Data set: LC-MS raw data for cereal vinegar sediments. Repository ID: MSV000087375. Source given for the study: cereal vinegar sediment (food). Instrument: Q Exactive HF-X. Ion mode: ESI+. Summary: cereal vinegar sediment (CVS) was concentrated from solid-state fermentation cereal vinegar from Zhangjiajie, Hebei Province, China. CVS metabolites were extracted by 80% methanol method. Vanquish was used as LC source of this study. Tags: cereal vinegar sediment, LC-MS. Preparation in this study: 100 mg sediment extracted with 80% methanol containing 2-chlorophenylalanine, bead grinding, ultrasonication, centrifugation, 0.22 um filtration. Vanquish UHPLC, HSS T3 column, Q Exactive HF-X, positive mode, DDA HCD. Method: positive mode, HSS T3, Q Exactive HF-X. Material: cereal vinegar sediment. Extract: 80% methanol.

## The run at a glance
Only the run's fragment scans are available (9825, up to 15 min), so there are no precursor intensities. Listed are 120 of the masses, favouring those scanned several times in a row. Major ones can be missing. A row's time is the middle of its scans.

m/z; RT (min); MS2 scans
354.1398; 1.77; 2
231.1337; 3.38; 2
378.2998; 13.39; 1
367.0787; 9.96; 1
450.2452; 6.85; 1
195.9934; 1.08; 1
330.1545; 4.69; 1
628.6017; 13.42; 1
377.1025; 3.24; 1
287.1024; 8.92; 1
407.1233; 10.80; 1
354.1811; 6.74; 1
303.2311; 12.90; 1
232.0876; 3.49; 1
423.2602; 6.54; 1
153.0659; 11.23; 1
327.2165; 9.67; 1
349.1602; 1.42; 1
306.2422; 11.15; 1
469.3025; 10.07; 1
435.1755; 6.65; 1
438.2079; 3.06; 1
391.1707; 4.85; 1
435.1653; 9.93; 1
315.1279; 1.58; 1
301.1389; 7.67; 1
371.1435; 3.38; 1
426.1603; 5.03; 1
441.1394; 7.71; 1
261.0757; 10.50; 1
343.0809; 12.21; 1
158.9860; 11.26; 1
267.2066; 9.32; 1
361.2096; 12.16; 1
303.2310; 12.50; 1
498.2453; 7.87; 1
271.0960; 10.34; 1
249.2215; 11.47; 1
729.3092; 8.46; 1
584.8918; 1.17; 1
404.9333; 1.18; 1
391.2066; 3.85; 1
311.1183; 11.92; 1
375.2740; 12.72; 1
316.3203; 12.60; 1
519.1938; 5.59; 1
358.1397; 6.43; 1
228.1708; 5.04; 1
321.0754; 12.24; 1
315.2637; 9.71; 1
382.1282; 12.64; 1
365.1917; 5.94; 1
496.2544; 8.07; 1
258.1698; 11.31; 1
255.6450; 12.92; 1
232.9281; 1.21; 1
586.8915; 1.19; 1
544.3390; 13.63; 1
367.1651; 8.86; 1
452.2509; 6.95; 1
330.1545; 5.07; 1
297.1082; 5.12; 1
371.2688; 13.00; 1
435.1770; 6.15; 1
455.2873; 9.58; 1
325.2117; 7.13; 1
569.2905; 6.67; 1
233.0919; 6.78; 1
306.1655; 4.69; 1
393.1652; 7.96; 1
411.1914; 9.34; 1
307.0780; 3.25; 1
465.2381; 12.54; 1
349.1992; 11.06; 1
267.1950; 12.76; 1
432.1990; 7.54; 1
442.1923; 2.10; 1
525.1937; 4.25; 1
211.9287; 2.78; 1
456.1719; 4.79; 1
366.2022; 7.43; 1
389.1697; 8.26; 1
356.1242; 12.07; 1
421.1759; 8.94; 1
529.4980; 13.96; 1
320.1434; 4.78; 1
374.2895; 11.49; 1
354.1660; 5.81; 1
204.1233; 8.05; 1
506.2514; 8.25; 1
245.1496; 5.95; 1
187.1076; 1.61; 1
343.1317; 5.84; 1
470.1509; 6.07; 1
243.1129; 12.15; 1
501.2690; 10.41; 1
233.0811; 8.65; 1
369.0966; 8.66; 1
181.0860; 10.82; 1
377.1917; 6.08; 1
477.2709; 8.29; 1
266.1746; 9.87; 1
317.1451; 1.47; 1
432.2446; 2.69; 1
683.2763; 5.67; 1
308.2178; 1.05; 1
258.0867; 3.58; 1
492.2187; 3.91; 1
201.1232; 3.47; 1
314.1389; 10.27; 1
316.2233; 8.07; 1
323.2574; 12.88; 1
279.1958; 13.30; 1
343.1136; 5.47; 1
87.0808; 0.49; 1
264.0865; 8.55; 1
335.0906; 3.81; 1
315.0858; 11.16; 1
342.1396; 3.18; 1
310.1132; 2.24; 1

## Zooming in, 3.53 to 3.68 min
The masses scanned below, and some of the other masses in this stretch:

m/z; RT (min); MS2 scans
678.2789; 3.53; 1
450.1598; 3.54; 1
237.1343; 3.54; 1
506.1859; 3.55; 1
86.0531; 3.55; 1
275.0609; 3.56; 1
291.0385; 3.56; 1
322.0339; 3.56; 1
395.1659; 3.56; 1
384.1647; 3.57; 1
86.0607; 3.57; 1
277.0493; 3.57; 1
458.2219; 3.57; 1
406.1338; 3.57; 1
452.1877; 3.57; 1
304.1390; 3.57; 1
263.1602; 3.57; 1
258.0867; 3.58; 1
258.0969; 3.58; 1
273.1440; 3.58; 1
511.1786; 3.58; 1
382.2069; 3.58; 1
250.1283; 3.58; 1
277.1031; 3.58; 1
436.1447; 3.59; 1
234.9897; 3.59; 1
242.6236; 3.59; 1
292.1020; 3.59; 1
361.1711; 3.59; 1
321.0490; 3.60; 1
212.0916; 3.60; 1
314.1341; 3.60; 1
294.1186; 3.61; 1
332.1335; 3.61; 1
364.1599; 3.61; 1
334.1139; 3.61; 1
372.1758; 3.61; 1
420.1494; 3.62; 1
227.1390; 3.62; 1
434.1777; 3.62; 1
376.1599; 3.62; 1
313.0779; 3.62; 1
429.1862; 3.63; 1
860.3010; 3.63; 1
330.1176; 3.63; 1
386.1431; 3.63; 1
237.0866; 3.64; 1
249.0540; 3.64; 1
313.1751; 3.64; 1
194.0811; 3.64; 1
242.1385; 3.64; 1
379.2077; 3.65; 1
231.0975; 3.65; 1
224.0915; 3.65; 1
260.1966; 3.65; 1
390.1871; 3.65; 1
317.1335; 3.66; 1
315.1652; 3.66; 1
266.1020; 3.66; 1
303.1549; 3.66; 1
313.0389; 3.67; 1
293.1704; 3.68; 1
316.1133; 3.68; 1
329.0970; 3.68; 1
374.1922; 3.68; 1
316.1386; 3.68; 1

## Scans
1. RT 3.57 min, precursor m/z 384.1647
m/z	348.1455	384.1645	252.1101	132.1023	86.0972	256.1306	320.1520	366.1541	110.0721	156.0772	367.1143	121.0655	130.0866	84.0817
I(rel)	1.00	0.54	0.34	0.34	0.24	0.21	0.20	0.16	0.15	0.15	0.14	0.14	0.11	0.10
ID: Mass differences fit 2 H2O to 348.1455. Fragments with one fitting formula: 156.0772 C6H10N3O2+, 132.1023 C6H14NO2+, 130.0866 C6H12NO2+, 121.0655 C8H9O+, 110.0721 C5H8N3+, 86.0972 C5H12N+, 84.0817 C5H10N+.

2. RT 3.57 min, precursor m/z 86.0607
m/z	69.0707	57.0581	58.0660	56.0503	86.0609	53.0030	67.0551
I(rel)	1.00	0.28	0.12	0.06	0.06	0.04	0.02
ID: Mass differences fit CO to 58.0660. Fragments with one fitting formula: 58.0660 C3H8N+, 56.0503 C3H6N+.

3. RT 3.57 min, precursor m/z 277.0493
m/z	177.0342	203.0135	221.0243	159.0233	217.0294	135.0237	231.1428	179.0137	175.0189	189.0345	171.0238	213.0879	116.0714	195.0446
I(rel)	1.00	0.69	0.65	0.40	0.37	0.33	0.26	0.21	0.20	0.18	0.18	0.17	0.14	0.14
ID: Reads as metal adduct ion. Estimated probability 0.55.

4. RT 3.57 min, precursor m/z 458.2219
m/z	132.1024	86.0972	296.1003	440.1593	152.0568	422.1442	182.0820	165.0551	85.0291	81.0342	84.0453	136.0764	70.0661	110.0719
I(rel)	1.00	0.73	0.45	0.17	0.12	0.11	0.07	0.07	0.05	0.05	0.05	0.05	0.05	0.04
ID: Fragments with one fitting formula: 132.1024 C6H14NO2+, 86.0972 C5H12N+, 85.0291 C4H5O2+.

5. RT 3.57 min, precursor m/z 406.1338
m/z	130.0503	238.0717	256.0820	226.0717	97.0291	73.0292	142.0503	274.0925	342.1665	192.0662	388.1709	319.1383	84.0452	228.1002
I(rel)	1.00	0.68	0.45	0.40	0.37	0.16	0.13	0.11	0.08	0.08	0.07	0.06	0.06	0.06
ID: The ion is C16H24NO11+. Estimated probability 0.95.
Peak assignments:
- m/z 73.0292 C3H5O2+
- m/z 84.0452 C4H6NO+
- m/z 97.0291 C5H5O2+
- m/z 130.0503 C5H8NO3+
- m/z 142.0503 C6H8NO3+
- m/z 192.0662 C10H10NO3+
- m/z 226.0717 C10H12NO5+
- m/z 238.0717 C11H12NO5+
- m/z 256.0820 C11H14NO6+
- m/z 274.0925 C11H16NO7+

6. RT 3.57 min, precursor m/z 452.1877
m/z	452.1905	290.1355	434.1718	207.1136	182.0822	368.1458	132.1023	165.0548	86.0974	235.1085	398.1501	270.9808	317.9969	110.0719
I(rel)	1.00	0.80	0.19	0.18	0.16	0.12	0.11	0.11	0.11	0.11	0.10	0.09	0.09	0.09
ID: Mass differences fit C6H10O5 to 290.1355. Fragments with one fitting formula: 132.1023 C6H14NO2+, 110.0719 C5H8N3+, 86.0974 C5H12N+. Candidate ion formulas, none certain: C17H30N3O11+, score 0.34.

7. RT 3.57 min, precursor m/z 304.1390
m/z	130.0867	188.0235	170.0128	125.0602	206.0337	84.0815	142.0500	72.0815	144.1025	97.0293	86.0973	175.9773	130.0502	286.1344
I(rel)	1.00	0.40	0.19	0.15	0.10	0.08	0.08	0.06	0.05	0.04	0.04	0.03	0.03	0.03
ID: Tentative composition C13H22NO7+. Estimated probability 0.52.
Peak assignments:
- m/z 72.0815 C4H10N+
- m/z 84.0815 C5H10N+
- m/z 86.0973 C5H12N+
- m/z 97.0293 C5H5O2+
- m/z 125.0602 C7H9O2+
- m/z 130.0867 C6H12NO2+
- m/z 142.0500 C6H8NO3+
- m/z 144.1025 C7H14NO2+

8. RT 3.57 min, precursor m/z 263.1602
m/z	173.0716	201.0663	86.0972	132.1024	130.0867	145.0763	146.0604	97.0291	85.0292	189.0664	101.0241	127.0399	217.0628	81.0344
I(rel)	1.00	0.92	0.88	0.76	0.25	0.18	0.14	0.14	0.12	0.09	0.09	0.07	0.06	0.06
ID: Fragments with one fitting formula: 132.1024 C6H14NO2+, 130.0867 C6H12NO2+, 101.0241 C4H5O3+, 86.0972 C5H12N+, 85.0292 C4H5O2+.

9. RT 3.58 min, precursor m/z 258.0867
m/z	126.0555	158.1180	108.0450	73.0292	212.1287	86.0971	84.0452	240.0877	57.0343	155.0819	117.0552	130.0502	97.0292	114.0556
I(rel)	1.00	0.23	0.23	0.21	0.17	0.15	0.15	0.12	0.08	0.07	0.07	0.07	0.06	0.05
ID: Tentative composition C13H12N3O3+. The call may need more than this one scan. Estimated probability 0.62.
Peak assignments:
- m/z 57.0343 C3H5O+
- m/z 73.0292 C3H5O2+
- m/z 84.0452 C4H6NO+
- m/z 97.0292 C5H5O2+
- m/z 108.0450 C6H6NO+
- m/z 114.0556 C5H8NO2+
- m/z 126.0555 C6H8NO2+
- m/z 130.0502 C5H8NO3+

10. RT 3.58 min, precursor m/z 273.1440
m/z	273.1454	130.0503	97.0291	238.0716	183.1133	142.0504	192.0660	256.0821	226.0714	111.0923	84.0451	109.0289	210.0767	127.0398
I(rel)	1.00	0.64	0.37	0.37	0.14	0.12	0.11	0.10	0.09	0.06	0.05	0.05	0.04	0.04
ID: Tentative composition C12H21N2O5+. This ion alone may not settle the call. Estimated probability 0.88.
Peak assignments:
- m/z 84.0451 C4H6NO+
- m/z 97.0291 C5H5O2+
- m/z 109.0289 C6H5O2+
- m/z 111.0923 C6H11N2+
- m/z 127.0398 C6H7O3+
- m/z 130.0503 C5H8NO3+
- m/z 142.0504 C6H8NO3+
- m/z 183.1133 C9H15N2O2+ (C3H6O3 lost)
- m/z 192.0660 C10H10NO3+
- m/z 210.0767 C10H12NO4+
- m/z 273.1454 C12H21N2O5+ (precursor)

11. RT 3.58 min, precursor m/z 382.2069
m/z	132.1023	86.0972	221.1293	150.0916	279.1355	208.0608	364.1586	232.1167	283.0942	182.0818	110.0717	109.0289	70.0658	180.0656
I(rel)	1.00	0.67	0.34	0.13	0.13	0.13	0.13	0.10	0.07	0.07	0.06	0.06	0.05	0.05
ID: Fragments with one fitting formula: 132.1023 C6H14NO2+, 110.0717 C5H8N3+, 109.0289 C6H5O2+, 86.0972 C5H12N+, 70.0658 C4H8N+.

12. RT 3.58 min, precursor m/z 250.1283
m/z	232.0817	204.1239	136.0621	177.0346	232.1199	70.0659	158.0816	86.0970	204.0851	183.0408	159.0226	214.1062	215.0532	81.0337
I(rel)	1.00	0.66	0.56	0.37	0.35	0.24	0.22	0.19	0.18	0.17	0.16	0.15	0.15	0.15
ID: Tentative composition C10H20NO6+. This ion alone may not settle the call.

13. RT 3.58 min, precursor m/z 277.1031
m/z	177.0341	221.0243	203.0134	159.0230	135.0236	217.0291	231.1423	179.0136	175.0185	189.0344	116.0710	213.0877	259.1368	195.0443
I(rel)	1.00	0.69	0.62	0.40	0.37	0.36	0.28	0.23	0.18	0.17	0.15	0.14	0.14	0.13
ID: Mass differences fit CH2O2 + H2O to 213.0877. Fragments with one fitting formula: 116.0710 C5H10NO2+.

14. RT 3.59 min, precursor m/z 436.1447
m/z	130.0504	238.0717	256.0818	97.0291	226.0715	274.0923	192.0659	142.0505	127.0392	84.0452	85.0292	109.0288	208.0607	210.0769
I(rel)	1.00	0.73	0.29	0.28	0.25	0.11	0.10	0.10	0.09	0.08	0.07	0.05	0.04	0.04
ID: The ion is C17H26NO12+. Estimated probability 0.94.
Peak assignments:
- m/z 84.0452 C4H6NO+
- m/z 85.0292 C4H5O2+
- m/z 97.0291 C5H5O2+
- m/z 109.0288 C6H5O2+
- m/z 127.0392 C6H7O3+
- m/z 130.0504 C5H8NO3+
- m/z 142.0505 C6H8NO3+
- m/z 192.0659 C10H10NO3+
- m/z 208.0607 C10H10NO4+
- m/z 226.0715 C10H12NO5+
- m/z 238.0717 C11H12NO5+
- m/z 256.0818 C11H14NO6+
- m/z 274.0923 C11H16NO7+

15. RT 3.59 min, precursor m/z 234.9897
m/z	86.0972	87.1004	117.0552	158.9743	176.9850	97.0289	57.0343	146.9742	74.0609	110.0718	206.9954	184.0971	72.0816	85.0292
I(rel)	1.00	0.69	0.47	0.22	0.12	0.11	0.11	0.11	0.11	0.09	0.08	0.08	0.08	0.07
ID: Fragments with one fitting formula: 97.0289 C5H5O2+, 85.0292 C4H5O2+, 57.0343 C3H5O+.

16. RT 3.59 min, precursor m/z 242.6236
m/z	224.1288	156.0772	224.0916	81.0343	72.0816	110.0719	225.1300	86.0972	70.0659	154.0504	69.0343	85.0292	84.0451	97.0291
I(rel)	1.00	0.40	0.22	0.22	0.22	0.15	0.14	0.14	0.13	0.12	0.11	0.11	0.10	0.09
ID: Unknown.

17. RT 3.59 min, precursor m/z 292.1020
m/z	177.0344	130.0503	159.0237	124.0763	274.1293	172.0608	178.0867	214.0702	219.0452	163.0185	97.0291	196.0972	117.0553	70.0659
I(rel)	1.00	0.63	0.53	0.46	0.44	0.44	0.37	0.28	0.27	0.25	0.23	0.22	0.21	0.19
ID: Tentative composition C11H18NO8+. Estimated probability 0.51.
Peak assignments:
- m/z 70.0659 C4H8N+
- m/z 97.0291 C5H5O2+
- m/z 117.0553 C5H9O3+
- m/z 124.0763 C7H10NO+
- m/z 130.0503 C5H8NO3+
- m/z 172.0608 C7H10NO4+
- m/z 178.0867 C10H12NO2+
- m/z 196.0972 C10H14NO3+ (CH4O5 lost)

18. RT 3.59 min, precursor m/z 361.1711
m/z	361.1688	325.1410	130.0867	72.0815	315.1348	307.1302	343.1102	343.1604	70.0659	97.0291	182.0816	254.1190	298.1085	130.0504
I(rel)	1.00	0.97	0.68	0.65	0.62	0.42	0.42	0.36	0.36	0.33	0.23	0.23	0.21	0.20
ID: Fragments with one fitting formula: 130.0867 C6H12NO2+, 130.0504 C5H8NO3+, 97.0291 C5H5O2+, 72.0815 C4H10N+, 70.0659 C4H8N+.

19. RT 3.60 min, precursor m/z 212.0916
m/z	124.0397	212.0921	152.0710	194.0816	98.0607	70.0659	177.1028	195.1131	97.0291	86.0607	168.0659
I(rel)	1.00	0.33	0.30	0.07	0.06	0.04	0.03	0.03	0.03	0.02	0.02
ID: The ion is C10H14NO4+. Estimated probability 1.00.
Peak assignments:
- m/z 98.0607 C5H8NO+
- m/z 124.0397 C6H6NO2+ (C4H8O2 lost)
- m/z 152.0710 C8H10NO2+ (C2H4O2 lost)
- m/z 194.0816 C10H12NO3+ (H2O lost)
- m/z 212.0921 C10H14NO4+ (precursor)

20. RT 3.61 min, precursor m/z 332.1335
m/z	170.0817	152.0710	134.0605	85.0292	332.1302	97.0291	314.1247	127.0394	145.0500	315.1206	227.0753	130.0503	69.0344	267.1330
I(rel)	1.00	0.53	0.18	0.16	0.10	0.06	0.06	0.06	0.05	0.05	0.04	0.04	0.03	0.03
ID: The ion is C14H22NO8+. Estimated probability 1.00.
Peak assignments:
- m/z 85.0292 C4H5O2+
- m/z 97.0291 C5H5O2+
- m/z 127.0394 C6H7O3+
- m/z 134.0605 C8H8NO+
- m/z 145.0500 C6H9O4+
- m/z 152.0710 C8H10NO2+
- m/z 170.0817 C8H12NO3+
- m/z 314.1247 C14H20NO7+ (H2O lost)

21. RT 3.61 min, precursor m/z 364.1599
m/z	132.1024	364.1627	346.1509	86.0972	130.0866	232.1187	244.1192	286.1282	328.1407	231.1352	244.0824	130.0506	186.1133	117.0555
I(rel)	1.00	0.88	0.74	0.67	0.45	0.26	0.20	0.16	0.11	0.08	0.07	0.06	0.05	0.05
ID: Ion C15H26NO9+, likely [M+H]+ of C15H25NO9; structure open. Estimated probability 0.83.
Peak assignments:
- m/z 86.0972 C5H12N+
- m/z 117.0555 C5H9O3+
- m/z 130.0506 C5H8NO3+
- m/z 130.0866 C6H12NO2+
- m/z 132.1024 C6H14NO2+
- m/z 186.1133 C9H16NO3+
- m/z 232.1187 C10H18NO5+
- m/z 244.0824 C10H14NO6+
- m/z 244.1192 C11H18NO5+
- m/z 328.1407 C15H22NO7+ (2 H2O lost)
- m/z 346.1509 C15H24NO8+ (H2O lost)
- m/z 364.1627 C15H26NO9+ (precursor)

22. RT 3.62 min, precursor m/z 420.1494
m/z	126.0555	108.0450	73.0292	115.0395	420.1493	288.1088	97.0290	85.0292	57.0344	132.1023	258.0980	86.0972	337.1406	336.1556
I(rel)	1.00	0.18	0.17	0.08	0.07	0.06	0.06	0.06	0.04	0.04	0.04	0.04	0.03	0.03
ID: Ion C17H26NO11+, likely [M+H]+ of C17H25NO11; structure open. Estimated probability 0.98.
Peak assignments:
- m/z 57.0344 C3H5O+
- m/z 73.0292 C3H5O2+
- m/z 85.0292 C4H5O2+
- m/z 97.0290 C5H5O2+
- m/z 108.0450 C6H6NO+
- m/z 115.0395 C5H7O3+
- m/z 126.0555 C6H8NO2+
- m/z 132.1023 C6H14NO2+
- m/z 288.1088 C12H18NO7+
- m/z 420.1493 C17H26NO11+ (precursor)

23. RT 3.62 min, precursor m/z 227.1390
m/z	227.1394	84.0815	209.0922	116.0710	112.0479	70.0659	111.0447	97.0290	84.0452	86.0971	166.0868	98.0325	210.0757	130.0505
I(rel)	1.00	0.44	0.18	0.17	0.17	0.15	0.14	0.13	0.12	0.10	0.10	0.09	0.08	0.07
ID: Ion C11H19N2O3+, likely [M+H]+ of C11H18N2O3; structure open. Estimated probability 0.95.
Peak assignments:
- m/z 70.0659 C4H8N+
- m/z 84.0452 C4H6NO+
- m/z 84.0815 C5H10N+
- m/z 86.0971 C5H12N+
- m/z 97.0290 C5H5O2+
- m/z 111.0447 C6H7O2+
- m/z 116.0710 C5H10NO2+
- m/z 130.0505 C5H8NO3+ (C6H11N lost)
- m/z 166.0868 C9H12NO2+ (C2H7NO lost)
- m/z 227.1394 C11H19N2O3+ (precursor)

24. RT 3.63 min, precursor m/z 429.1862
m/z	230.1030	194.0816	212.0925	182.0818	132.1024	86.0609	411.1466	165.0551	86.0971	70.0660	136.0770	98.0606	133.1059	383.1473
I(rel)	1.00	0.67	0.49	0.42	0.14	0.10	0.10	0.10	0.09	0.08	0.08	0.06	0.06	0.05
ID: Fragments with one fitting formula: 136.0770 C8H10NO+, 132.1024 C6H14NO2+, 98.0606 C5H8NO+, 86.0971 C5H12N+, 86.0609 C4H8NO+, 70.0660 C4H8N+. Candidate ion formulas, none certain: C19H29N2O9+, score 0.44.

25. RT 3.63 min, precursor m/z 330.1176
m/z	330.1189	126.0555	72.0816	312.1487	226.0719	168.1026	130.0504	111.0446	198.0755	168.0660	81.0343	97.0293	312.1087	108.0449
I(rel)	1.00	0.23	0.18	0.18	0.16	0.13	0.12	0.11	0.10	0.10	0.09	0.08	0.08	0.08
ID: Mass differences fit H2O to 312.1087, C5H8O4 to 198.0755, C6H10O5 to 168.0660. Fragments with one fitting formula: 130.0504 C5H8NO3+, 126.0555 C6H8NO2+, 111.0446 C6H7O2+, 108.0449 C6H6NO+, 97.0293 C5H5O2+, 81.0343 C5H5O+, 72.0816 C4H10N+.

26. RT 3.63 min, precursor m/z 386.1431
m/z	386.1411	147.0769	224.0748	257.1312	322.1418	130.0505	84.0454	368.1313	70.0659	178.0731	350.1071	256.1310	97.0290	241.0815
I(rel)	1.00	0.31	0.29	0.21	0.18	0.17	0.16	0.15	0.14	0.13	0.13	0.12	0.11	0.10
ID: Fragments with one fitting formula: 147.0769 C5H11N2O3+, 130.0505 C5H8NO3+, 97.0290 C5H5O2+, 84.0454 C4H6NO+, 70.0659 C4H8N+.

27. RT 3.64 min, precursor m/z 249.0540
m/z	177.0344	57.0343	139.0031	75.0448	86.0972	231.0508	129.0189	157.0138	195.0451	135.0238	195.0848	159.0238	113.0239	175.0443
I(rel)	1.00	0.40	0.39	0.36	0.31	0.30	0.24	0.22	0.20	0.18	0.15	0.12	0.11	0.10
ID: Fragments with one fitting formula: 129.0189 C5H5O4+, 113.0239 C5H5O3+, 86.0972 C5H12N+, 75.0448 C3H7O2+, 57.0343 C3H5O+.

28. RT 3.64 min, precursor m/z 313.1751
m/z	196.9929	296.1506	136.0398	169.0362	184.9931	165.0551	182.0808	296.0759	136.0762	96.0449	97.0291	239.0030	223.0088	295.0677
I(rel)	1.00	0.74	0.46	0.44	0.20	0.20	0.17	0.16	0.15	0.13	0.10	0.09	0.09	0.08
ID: Mass differences fit NH3 to 296.1506. Fragments with one fitting formula: 136.0762 C8H10NO+, 97.0291 C5H5O2+, 96.0449 C5H6NO+.

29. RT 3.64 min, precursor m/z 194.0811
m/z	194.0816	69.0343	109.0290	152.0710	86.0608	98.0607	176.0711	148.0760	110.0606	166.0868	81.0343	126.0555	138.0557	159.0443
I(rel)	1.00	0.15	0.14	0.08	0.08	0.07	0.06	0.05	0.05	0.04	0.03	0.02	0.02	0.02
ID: The ion is C10H12NO3+. Estimated probability 1.00.
Peak assignments:
- m/z 69.0343 C4H5O+
- m/z 81.0343 C5H5O+
- m/z 86.0608 C4H8NO+
- m/z 98.0607 C5H8NO+ (C5H4O2 lost)
- m/z 109.0290 C6H5O2+ (C4H7NO lost)
- m/z 110.0606 C6H8NO+ (C4H4O2 lost)
- m/z 126.0555 C6H8NO2+ (C4H4O lost)
- m/z 138.0557 C7H8NO2+ (C3H4O lost)
- m/z 148.0760 C9H10NO+ (CH2O2 lost)
- m/z 152.0710 C8H10NO2+ (C2H2O lost)
- m/z 159.0443 C10H7O2+ (H2O + NH3 lost)
- m/z 166.0868 C9H12NO2+ (CO lost)
- m/z 176.0711 C10H10NO2+ (H2O lost)
- m/z 194.0816 C10H12NO3+ (precursor)

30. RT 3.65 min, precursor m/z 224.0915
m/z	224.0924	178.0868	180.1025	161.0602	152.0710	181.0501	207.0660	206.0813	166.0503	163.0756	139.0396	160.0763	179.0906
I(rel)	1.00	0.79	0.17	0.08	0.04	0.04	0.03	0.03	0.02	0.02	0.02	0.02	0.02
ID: The ion is C11H14NO4+. Estimated probability 1.00.
Peak assignments:
- m/z 152.0710 C8H10NO2+ (C3H4O2 lost)
- m/z 161.0602 C10H9O2+ (CH5NO2 lost)
- m/z 178.0868 C10H12NO2+ (CH2O2 lost)
- m/z 180.1025 C10H14NO2+ (CO2 lost)
- m/z 181.0501 C9H9O4+ (C2H5N lost)
- m/z 224.0924 C11H14NO4+ (precursor)

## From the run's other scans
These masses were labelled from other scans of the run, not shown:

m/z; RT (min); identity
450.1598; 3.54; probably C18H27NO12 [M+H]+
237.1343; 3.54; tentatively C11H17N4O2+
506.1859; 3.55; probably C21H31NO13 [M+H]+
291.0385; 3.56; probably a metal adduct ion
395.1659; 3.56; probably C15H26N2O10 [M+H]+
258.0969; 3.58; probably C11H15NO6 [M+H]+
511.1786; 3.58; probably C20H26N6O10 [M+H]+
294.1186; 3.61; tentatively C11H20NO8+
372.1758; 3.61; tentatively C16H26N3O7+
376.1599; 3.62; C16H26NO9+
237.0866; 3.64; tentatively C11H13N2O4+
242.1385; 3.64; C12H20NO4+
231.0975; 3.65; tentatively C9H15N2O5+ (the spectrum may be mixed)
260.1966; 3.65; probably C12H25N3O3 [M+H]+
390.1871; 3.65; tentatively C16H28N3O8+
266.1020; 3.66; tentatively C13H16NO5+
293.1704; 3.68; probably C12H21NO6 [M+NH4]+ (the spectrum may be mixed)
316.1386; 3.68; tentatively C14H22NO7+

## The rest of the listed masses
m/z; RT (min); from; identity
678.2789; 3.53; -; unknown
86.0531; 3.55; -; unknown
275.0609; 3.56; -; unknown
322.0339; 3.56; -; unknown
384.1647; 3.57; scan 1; unknown
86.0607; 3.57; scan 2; unknown
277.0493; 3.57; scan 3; probably a metal adduct ion
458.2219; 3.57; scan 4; unknown
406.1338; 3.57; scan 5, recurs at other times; C16H24NO11+ (perhaps background, or a peak's tail)
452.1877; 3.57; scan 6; unknown
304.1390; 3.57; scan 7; tentatively C13H22NO7+
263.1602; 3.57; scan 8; unknown
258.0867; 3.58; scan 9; tentatively C13H12N3O3+
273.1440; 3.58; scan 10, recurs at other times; tentatively C12H21N2O5+ (perhaps background, or a peak's tail)
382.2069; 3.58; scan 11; unknown
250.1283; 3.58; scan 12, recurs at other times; tentatively C10H20NO6+ (perhaps background, or a peak's tail)
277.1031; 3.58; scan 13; unknown
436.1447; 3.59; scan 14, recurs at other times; C17H26NO12+ (perhaps background, or a peak's tail)
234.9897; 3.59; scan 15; unknown
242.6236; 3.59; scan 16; unknown
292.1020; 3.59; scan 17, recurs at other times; tentatively C11H18NO8+ (perhaps background, or a peak's tail)
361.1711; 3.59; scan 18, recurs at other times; unknown (perhaps background, or a peak's tail)
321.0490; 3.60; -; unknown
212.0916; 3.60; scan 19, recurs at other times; C10H14NO4+ (perhaps background, or a peak's tail)
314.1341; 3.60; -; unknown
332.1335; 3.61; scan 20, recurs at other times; C14H22NO8+ (perhaps background, or a peak's tail)
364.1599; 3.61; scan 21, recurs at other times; probably C15H25NO9 [M+H]+ (perhaps background, or a peak's tail)
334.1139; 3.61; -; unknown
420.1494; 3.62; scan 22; probably C17H25NO11 [M+H]+
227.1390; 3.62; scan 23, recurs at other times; probably C11H18N2O3 [M+H]+ (perhaps background, or a peak's tail)
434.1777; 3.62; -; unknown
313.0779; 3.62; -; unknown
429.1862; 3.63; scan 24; unknown
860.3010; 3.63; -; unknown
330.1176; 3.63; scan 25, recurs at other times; unknown (perhaps background, or a peak's tail)
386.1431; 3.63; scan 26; unknown
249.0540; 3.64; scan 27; unknown
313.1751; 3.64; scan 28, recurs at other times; unknown (perhaps background, or a peak's tail)
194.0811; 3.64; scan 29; C10H12NO3+
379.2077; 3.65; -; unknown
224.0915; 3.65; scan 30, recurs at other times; C11H14NO4+ (perhaps background, or a peak's tail)
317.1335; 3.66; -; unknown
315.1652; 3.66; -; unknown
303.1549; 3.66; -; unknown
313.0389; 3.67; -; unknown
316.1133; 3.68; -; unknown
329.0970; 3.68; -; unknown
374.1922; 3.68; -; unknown